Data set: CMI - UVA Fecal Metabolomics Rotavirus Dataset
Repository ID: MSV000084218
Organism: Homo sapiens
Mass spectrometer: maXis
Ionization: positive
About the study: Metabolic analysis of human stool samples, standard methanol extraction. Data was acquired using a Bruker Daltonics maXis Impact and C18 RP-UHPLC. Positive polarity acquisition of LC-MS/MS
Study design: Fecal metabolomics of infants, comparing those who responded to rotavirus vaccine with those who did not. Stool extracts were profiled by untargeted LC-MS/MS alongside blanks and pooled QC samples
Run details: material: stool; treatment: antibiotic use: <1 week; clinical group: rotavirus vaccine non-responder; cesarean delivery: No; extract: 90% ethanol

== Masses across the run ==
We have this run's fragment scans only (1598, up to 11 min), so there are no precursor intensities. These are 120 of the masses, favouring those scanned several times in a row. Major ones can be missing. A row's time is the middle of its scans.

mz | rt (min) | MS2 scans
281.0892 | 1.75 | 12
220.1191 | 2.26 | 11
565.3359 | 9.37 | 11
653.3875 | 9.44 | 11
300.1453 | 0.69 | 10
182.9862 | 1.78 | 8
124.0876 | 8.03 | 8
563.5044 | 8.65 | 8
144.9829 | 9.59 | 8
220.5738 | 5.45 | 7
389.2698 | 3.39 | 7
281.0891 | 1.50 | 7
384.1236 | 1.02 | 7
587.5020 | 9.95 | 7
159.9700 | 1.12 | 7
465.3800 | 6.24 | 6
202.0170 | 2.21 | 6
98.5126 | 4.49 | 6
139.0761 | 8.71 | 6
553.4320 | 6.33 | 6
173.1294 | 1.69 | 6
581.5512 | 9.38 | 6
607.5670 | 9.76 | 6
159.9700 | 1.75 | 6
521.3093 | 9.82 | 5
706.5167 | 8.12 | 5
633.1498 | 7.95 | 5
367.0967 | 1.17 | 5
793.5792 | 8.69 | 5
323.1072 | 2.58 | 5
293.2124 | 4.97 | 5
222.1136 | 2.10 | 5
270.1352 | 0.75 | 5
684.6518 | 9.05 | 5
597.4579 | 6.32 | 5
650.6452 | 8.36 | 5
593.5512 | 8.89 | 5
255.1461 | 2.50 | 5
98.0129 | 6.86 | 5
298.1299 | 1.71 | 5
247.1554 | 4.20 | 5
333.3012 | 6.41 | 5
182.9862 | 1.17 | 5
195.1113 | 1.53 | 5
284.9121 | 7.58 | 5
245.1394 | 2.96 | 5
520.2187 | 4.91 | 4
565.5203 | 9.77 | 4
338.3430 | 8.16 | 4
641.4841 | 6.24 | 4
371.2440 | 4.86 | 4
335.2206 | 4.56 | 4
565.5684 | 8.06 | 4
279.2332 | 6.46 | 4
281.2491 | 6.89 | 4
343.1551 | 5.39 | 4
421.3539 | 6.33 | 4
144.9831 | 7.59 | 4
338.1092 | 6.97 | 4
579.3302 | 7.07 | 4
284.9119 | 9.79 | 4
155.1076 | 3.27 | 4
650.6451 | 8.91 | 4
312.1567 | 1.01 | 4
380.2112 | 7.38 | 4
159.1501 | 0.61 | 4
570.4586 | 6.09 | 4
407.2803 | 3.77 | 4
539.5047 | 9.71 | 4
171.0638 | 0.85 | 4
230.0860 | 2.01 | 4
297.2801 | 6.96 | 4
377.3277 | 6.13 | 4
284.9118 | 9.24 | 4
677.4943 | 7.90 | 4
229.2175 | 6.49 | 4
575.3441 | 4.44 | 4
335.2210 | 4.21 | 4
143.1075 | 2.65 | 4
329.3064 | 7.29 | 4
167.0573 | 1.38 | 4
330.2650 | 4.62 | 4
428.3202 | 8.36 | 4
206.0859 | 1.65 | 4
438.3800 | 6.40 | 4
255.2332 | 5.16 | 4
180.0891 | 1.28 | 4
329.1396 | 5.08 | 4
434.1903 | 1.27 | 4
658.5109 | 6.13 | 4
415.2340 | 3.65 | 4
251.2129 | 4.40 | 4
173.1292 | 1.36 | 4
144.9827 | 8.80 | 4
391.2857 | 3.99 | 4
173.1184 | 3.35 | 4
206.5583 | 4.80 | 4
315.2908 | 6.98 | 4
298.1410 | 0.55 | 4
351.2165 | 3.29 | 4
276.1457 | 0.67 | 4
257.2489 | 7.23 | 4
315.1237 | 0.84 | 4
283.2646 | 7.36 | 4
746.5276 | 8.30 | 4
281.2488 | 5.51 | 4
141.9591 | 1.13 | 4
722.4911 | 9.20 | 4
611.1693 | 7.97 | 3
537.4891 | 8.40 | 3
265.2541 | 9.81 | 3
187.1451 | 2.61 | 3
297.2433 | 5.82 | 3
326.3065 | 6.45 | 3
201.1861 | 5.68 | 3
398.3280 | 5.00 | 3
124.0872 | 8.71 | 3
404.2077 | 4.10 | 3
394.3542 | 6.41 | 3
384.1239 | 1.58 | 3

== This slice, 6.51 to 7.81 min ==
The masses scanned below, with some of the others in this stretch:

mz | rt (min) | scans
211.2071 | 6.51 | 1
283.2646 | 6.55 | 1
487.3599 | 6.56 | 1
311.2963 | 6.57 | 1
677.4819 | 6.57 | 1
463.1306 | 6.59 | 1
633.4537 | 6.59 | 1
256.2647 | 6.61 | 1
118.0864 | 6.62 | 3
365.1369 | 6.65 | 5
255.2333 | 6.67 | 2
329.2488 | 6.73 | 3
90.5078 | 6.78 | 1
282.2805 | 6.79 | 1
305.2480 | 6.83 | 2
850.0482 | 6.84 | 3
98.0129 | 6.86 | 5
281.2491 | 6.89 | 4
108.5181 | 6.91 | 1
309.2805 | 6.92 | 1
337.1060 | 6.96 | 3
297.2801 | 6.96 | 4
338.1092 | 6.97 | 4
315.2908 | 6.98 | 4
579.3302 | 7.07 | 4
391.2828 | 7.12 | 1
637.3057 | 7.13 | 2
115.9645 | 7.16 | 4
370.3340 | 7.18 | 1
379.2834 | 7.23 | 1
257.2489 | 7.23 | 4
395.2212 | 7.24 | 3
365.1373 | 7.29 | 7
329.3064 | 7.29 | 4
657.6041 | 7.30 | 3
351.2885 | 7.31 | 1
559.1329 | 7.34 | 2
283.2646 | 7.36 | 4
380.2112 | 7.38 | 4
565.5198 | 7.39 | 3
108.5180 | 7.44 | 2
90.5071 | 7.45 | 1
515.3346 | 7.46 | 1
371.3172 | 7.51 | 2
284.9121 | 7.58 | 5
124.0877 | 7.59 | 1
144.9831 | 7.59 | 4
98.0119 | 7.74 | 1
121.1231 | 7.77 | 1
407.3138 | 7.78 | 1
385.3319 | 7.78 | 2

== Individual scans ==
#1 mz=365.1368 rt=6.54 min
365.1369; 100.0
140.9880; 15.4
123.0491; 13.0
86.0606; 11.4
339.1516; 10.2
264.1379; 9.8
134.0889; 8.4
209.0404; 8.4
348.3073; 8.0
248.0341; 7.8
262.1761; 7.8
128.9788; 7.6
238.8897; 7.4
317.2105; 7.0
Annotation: Ion formula probably C20H22NaO5+. A better scan would help confirm this.

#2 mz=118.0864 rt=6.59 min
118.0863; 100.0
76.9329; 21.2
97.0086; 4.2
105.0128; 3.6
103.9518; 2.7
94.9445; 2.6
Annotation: Ion formula probably C5H12NO2+.

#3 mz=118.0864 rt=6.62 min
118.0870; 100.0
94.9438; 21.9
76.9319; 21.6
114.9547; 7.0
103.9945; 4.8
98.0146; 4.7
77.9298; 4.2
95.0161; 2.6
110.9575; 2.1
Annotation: Composition C5H12NO2+; not identified further. A better scan would help confirm this.

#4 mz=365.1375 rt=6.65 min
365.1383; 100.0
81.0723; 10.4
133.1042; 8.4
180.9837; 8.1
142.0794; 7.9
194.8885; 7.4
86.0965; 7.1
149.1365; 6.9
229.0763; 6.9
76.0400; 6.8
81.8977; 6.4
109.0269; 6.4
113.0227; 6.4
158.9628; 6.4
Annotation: Small ions: 86.0965 C5H12N+, 76.0400 C2H6NO2+. Often a marker: 86.0965 (leucine or isoleucine immonium); isomers are possible.

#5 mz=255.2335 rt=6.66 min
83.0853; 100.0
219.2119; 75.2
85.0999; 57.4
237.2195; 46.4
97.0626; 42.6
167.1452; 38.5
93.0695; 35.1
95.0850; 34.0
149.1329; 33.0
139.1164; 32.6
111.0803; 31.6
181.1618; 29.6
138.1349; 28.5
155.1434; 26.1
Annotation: Composition C16H31O2+; not identified further. Much of the strong signal is not assigned to this ion.

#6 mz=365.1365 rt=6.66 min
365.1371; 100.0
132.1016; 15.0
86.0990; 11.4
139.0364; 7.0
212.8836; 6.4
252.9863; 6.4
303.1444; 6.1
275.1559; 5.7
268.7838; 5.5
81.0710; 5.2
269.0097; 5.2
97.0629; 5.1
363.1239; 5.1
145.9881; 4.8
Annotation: Ion formula probably C20H22NaO5+. A better scan would help confirm this.

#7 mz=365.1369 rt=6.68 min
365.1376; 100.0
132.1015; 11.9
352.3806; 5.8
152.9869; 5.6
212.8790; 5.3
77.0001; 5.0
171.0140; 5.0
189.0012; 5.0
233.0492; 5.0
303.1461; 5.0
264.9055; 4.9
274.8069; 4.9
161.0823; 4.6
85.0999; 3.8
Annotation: Ion formula probably C20H22NaO5+. A better scan would help confirm this.

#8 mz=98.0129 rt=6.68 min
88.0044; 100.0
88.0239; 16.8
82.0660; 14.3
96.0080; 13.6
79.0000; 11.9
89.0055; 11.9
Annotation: Not annotated.

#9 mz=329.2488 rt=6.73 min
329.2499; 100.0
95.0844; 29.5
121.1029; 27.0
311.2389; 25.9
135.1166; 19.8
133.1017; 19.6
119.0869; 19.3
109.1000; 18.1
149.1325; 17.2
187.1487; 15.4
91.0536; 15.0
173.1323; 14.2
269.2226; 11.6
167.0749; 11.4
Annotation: Composition C22H33O2+; not identified further.

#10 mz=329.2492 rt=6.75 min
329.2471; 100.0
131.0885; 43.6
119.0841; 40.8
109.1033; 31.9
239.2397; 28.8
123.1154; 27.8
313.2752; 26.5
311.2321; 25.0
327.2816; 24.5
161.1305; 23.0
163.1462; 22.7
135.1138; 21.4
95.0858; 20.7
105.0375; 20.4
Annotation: Composition C22H33O2+; not identified further. Much of the strong signal is not assigned to this ion.

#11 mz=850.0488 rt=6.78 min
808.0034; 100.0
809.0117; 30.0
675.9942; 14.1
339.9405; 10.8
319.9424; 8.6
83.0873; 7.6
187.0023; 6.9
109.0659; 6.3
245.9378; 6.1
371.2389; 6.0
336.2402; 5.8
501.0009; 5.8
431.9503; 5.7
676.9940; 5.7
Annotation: Neutral losses: C3H6 to 808.0034. Small ions: 109.0659 C7H9O+.

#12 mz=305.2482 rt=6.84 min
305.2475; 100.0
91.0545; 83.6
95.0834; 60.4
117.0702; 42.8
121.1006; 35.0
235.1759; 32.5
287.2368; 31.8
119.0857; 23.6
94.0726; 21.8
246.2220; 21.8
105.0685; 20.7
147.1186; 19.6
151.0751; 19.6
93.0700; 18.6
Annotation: Composition C20H33O2+; not identified further.

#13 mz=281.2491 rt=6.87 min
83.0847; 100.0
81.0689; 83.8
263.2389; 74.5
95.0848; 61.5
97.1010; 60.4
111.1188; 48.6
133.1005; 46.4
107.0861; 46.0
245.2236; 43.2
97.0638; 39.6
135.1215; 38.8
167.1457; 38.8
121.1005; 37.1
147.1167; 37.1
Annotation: Composition C18H33O2+; not identified further.

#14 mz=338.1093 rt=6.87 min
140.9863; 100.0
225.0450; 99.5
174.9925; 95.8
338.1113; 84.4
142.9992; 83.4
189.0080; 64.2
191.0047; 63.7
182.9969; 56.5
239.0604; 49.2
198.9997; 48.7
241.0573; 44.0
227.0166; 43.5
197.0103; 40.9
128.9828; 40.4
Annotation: No confident match or formula.

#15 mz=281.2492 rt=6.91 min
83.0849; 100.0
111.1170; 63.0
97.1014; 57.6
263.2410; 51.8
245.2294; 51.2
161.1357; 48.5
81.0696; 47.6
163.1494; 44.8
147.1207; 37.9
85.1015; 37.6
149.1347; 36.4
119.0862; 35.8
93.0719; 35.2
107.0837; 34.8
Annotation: Composition C18H33O2+; not identified further. A better scan would help confirm this.

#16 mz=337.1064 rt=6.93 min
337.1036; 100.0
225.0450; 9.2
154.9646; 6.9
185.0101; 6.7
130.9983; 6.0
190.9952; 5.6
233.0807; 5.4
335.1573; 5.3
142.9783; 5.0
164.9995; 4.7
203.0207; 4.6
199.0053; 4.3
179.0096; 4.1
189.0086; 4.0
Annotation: Ion formula probably C18H18NaO5+. A better scan would help confirm this.

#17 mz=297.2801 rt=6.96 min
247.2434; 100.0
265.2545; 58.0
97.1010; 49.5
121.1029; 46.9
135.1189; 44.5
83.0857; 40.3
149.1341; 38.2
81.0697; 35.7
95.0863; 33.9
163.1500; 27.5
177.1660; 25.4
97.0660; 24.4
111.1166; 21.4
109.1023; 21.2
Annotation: Ion C19H37O2+, likely [M+H]+ of C19H36O2; structure open. Likely class: Fatty Acyls.
Annotated peaks:
m/z 81.0697 C6H9+
m/z 83.0857 C6H11+
m/z 95.0863 C7H11+
m/z 97.0660 C6H9O+
m/z 97.1010 C7H13+
m/z 109.1023 C8H13+ (loss of C11H24O2)
m/z 111.1166 C8H15+ (loss of C11H22O2)
m/z 247.2434 C18H31+
m/z 265.2545 C18H33O+ (loss of CH4O)

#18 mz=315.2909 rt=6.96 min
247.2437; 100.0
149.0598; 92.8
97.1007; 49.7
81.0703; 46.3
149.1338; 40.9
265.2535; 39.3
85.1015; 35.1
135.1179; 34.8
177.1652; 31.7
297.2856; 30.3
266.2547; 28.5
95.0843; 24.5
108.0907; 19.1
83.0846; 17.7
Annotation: Ion C19H39O3+, likely [M+H]+ of C19H38O3; structure open.

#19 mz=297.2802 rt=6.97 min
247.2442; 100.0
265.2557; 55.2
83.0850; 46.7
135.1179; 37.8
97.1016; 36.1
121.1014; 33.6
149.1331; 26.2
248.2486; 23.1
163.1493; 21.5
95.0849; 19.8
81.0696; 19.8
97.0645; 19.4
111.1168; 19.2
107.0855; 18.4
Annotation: Appears at about the same time as scan 18, and the two masses fit one molecule, C19H38O3, as [M+H]+ there and [M+H-H2O]+ here. The ion is then C19H37O2+.
Annotated peaks:
m/z 81.0696 C6H9+
m/z 83.0850 C6H11+
m/z 95.0849 C7H11+
m/z 97.0645 C6H9O+
m/z 97.1016 C7H13+
m/z 107.0855 C8H11+
m/z 111.1168 C8H15+ (loss of C11H22O2)
m/z 121.1014 C9H13+
m/z 135.1179 C10H15+
m/z 149.1331 C11H17+
m/z 163.1493 C12H19+
m/z 247.2442 C18H31+

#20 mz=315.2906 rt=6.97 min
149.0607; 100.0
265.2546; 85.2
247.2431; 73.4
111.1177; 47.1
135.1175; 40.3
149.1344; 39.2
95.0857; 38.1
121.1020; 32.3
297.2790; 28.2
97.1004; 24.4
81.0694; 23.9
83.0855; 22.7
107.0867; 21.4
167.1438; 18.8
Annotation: Ion C19H39O3+, likely [M+H]+ of C19H38O3; structure open. Likely class: Fatty Acyls.
Annotated peaks:
m/z 81.0694 C6H9+
m/z 83.0855 C6H11+
m/z 95.0857 C7H11+
m/z 107.0867 C8H11+
m/z 111.1177 C8H15+
m/z 121.1020 C9H13+
m/z 135.1175 C10H15+
m/z 167.1438 C11H19O+
m/z 247.2431 C18H31+
m/z 265.2546 C18H33O+
m/z 297.2790 C19H37O2+ (loss of H2O)
Possible structures for C19H38O3 [M+H]+ (probability):
methyl 8-hydroxyoctadecanoate, CCCCCCCCCCC(O)CCCCCCC(=O)OC, p=0.06
methyl (9R)-9-hydroxyoctadecanoate, CCCCCCCCCC(O)CCCCCCCC(=O)OC, p=0.04
methyl 13-hydroxyoctadecanoate, CCCCCC(O)CCCCCCCCCCCC(=O)OC, p=0.03
Octadecanoic acid, 7-hydroxy-, methyl ester, CCCCCCCCCCCC(O)CCCCCC(=O)OC, p=0.03
other, p=0.84

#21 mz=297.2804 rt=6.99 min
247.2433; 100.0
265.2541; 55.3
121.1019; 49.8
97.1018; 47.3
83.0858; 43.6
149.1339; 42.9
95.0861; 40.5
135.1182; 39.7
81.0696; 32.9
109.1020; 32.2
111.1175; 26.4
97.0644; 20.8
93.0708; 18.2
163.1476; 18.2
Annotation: Comes out with scan 18, and together they fit one molecule, C19H38O3, as [M+H]+ there and [M+H-H2O]+ here. So this ion is probably C19H37O2+.
Annotated peaks:
m/z 81.0696 C6H9+
m/z 83.0858 C6H11+
m/z 93.0708 C7H9+
m/z 95.0861 C7H11+
m/z 97.0644 C6H9O+
m/z 97.1018 C7H13+
m/z 109.1020 C8H13+ (loss of C11H24O2)
m/z 111.1175 C8H15+ (loss of C11H22O2)
m/z 121.1019 C9H13+
m/z 135.1182 C10H15+
m/z 149.1339 C11H17+
m/z 247.2433 C18H31+
m/z 265.2541 C18H33O+ (loss of CH4O)

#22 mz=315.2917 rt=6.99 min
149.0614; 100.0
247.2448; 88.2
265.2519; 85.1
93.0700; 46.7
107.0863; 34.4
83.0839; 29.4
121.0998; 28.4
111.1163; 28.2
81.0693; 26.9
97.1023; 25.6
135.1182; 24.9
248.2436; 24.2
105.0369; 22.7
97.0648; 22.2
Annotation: Composition C19H39O3+; not identified further. This ion alone may not settle the call.

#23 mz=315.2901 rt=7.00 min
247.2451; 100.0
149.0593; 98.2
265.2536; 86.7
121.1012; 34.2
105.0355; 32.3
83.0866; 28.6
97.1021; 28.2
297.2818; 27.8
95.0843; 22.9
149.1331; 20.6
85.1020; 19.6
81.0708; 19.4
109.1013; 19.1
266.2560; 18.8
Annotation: Ion C19H39O3+, likely [M+H]+ of C19H38O3; structure open.

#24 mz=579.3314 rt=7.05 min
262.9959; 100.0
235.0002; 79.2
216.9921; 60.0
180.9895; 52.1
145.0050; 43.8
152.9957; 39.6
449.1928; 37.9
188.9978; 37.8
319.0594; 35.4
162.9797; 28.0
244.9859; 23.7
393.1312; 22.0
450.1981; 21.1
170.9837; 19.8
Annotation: Ion formula probably C28H52O10P+.
Annotated peaks:
m/z 145.0050 C5H6O3P+
m/z 152.9957 C3H6O5P+
m/z 162.9797 C4H4O5P+
m/z 180.9895 C4H6O6P+
m/z 235.0002 C7H8O7P+
m/z 244.9859 C8H6O7P+
m/z 262.9959 C8H8O8P+
m/z 393.1312 C16H26O9P+ (loss of C12H26O)
m/z 449.1928 C20H34O9P+ (loss of C8H18O)

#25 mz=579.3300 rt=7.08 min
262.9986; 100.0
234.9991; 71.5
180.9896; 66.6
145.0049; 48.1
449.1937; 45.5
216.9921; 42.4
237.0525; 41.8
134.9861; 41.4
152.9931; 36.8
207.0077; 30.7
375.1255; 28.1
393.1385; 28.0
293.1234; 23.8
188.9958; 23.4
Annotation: Ion formula probably C28H52O10P+.

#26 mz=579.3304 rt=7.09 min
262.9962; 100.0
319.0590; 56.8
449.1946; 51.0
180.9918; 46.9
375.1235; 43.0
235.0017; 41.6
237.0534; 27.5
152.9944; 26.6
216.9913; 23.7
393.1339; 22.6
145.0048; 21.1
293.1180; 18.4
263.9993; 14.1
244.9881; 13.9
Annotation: Ion formula probably C28H52O10P+.
Annotated peaks:
m/z 145.0048 C5H6O3P+
m/z 152.9944 C3H6O5P+
m/z 216.9913 C7H6O6P+
m/z 235.0017 C7H8O7P+
m/z 237.0534 C8H14O6P+
m/z 262.9962 C8H8O8P+
m/z 293.1180 C19H17O3+
m/z 393.1339 C16H26O9P+ (loss of C12H26O)
m/z 449.1946 C20H34O9P+ (loss of C8H18O)

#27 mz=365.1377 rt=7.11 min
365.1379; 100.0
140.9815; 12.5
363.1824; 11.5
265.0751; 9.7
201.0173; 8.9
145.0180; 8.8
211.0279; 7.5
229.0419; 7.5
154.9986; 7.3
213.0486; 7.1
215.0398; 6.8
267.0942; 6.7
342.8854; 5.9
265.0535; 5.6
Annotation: Composition C20H22NaO5+; not identified further. This ion alone may not settle the call.

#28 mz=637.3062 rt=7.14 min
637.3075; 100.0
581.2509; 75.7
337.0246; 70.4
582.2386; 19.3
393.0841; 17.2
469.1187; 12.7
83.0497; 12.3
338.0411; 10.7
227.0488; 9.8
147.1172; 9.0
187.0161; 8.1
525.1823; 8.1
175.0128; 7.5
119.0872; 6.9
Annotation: [M+Na]+ of C23H46N6O13; a weak lead is Neomycin, NCC1OC(OC2C(CO)OC(OC3C(O)C(N)CC(N)C3OC3OC(CN)C(O)C(O)C3N)C2O)C(N)C(O)C1O or something close to it. Likely class: Organooxygen compounds.
Annotated peaks:
m/z 83.0497 C5H7O+
m/z 147.1172 C11H15+
m/z 637.3075 C23H46N6NaO13+ (precursor)

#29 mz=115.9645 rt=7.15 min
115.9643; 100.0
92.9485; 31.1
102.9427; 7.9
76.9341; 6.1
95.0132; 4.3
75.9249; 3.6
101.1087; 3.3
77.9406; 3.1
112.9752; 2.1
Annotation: Likely inorganic or metal-containing ion.

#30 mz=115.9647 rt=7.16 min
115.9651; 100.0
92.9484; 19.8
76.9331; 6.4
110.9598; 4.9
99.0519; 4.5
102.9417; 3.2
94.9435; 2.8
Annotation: Likely inorganic or metal-containing ion.

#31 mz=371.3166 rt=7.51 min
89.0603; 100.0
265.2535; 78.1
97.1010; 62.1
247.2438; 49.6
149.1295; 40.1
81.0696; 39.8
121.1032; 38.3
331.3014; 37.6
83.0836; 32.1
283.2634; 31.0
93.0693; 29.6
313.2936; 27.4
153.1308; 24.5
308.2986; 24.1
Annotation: Composition C22H43O4+; not identified further. Much of the strong signal is not assigned to this ion.

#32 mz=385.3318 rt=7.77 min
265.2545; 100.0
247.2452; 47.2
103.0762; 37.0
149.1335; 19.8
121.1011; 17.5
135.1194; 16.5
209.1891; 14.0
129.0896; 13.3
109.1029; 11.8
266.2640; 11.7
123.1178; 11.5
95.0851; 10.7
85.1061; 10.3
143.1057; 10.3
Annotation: Ion formula probably C23H45O4+.
Annotated peaks:
m/z 95.0851 C7H11+
m/z 103.0762 C5H11O2+
m/z 121.1011 C9H13+
m/z 123.1178 C9H15+
m/z 149.1335 C11H17+
m/z 265.2545 C18H33O+ (loss of C5H12O3)

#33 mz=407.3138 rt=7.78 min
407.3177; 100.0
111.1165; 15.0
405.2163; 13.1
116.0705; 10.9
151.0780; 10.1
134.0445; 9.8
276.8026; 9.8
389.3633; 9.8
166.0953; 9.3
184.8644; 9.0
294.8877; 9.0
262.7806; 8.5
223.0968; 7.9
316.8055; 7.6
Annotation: Small ions: 116.0705 C5H10NO2+, 111.1165 C8H15+.

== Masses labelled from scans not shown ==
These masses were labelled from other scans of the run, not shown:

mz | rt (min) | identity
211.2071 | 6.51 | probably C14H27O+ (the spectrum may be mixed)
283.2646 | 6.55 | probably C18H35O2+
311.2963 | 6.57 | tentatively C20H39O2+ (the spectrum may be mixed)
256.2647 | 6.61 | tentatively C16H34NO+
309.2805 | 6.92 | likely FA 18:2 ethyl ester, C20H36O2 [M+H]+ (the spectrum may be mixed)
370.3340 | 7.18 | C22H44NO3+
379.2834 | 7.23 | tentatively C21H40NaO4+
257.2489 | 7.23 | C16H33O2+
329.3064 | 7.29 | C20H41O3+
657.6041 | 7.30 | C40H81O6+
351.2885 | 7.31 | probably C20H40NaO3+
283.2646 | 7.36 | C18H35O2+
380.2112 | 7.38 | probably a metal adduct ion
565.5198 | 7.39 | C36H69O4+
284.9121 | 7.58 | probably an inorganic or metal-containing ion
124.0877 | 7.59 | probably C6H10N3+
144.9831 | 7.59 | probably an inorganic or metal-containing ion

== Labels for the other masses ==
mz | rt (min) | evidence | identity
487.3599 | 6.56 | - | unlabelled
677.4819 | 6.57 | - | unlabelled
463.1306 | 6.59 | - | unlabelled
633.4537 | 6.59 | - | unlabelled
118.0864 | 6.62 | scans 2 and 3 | tentatively C5H12NO2+
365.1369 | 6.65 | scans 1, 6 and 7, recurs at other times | tentatively C20H22NaO5+ (perhaps background, or a peak's tail)
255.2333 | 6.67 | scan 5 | probably C16H31O2+ (the spectrum may be mixed)
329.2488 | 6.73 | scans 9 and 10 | probably C22H33O2+
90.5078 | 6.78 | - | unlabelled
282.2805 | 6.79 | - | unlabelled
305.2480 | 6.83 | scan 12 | probably C20H33O2+
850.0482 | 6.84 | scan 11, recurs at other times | unlabelled (perhaps background, or a peak's tail)
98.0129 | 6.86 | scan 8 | unlabelled
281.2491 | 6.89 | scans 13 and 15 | probably C18H33O2+
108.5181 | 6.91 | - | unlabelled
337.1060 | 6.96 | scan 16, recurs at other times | tentatively C18H18NaO5+ (perhaps background, or a peak's tail)
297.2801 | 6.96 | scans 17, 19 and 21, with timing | probably [M+H-H2O]+ of the molecule that gives 315.2908 (C19H38O3)
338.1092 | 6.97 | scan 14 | unlabelled
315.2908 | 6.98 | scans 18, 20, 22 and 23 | probably C19H38O3 [M+H]+
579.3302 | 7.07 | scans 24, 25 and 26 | tentatively C28H52O10P+
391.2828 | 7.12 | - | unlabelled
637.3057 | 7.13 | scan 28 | tentatively Neomycin or an isomer, C23H46N6O13 [M+Na]+
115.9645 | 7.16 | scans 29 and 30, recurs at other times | probably an inorganic or metal-containing ion (perhaps background, or a peak's tail)
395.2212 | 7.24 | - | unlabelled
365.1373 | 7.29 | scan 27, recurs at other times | probably C20H22NaO5+ (perhaps background, or a peak's tail)
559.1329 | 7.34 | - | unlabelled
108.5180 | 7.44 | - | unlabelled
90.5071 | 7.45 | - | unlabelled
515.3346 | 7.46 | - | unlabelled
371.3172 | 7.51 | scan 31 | probably C22H43O4+ (the spectrum may be mixed)
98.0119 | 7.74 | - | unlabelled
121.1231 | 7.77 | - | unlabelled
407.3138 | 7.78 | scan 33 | unlabelled
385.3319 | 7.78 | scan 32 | tentatively C23H45O4+

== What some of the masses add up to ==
- At 6.98 min, 2 masses probably come from one molecule, C19H38O3: 315.2908 [M+H]+ and 297.2801 [M+H-H2O]+.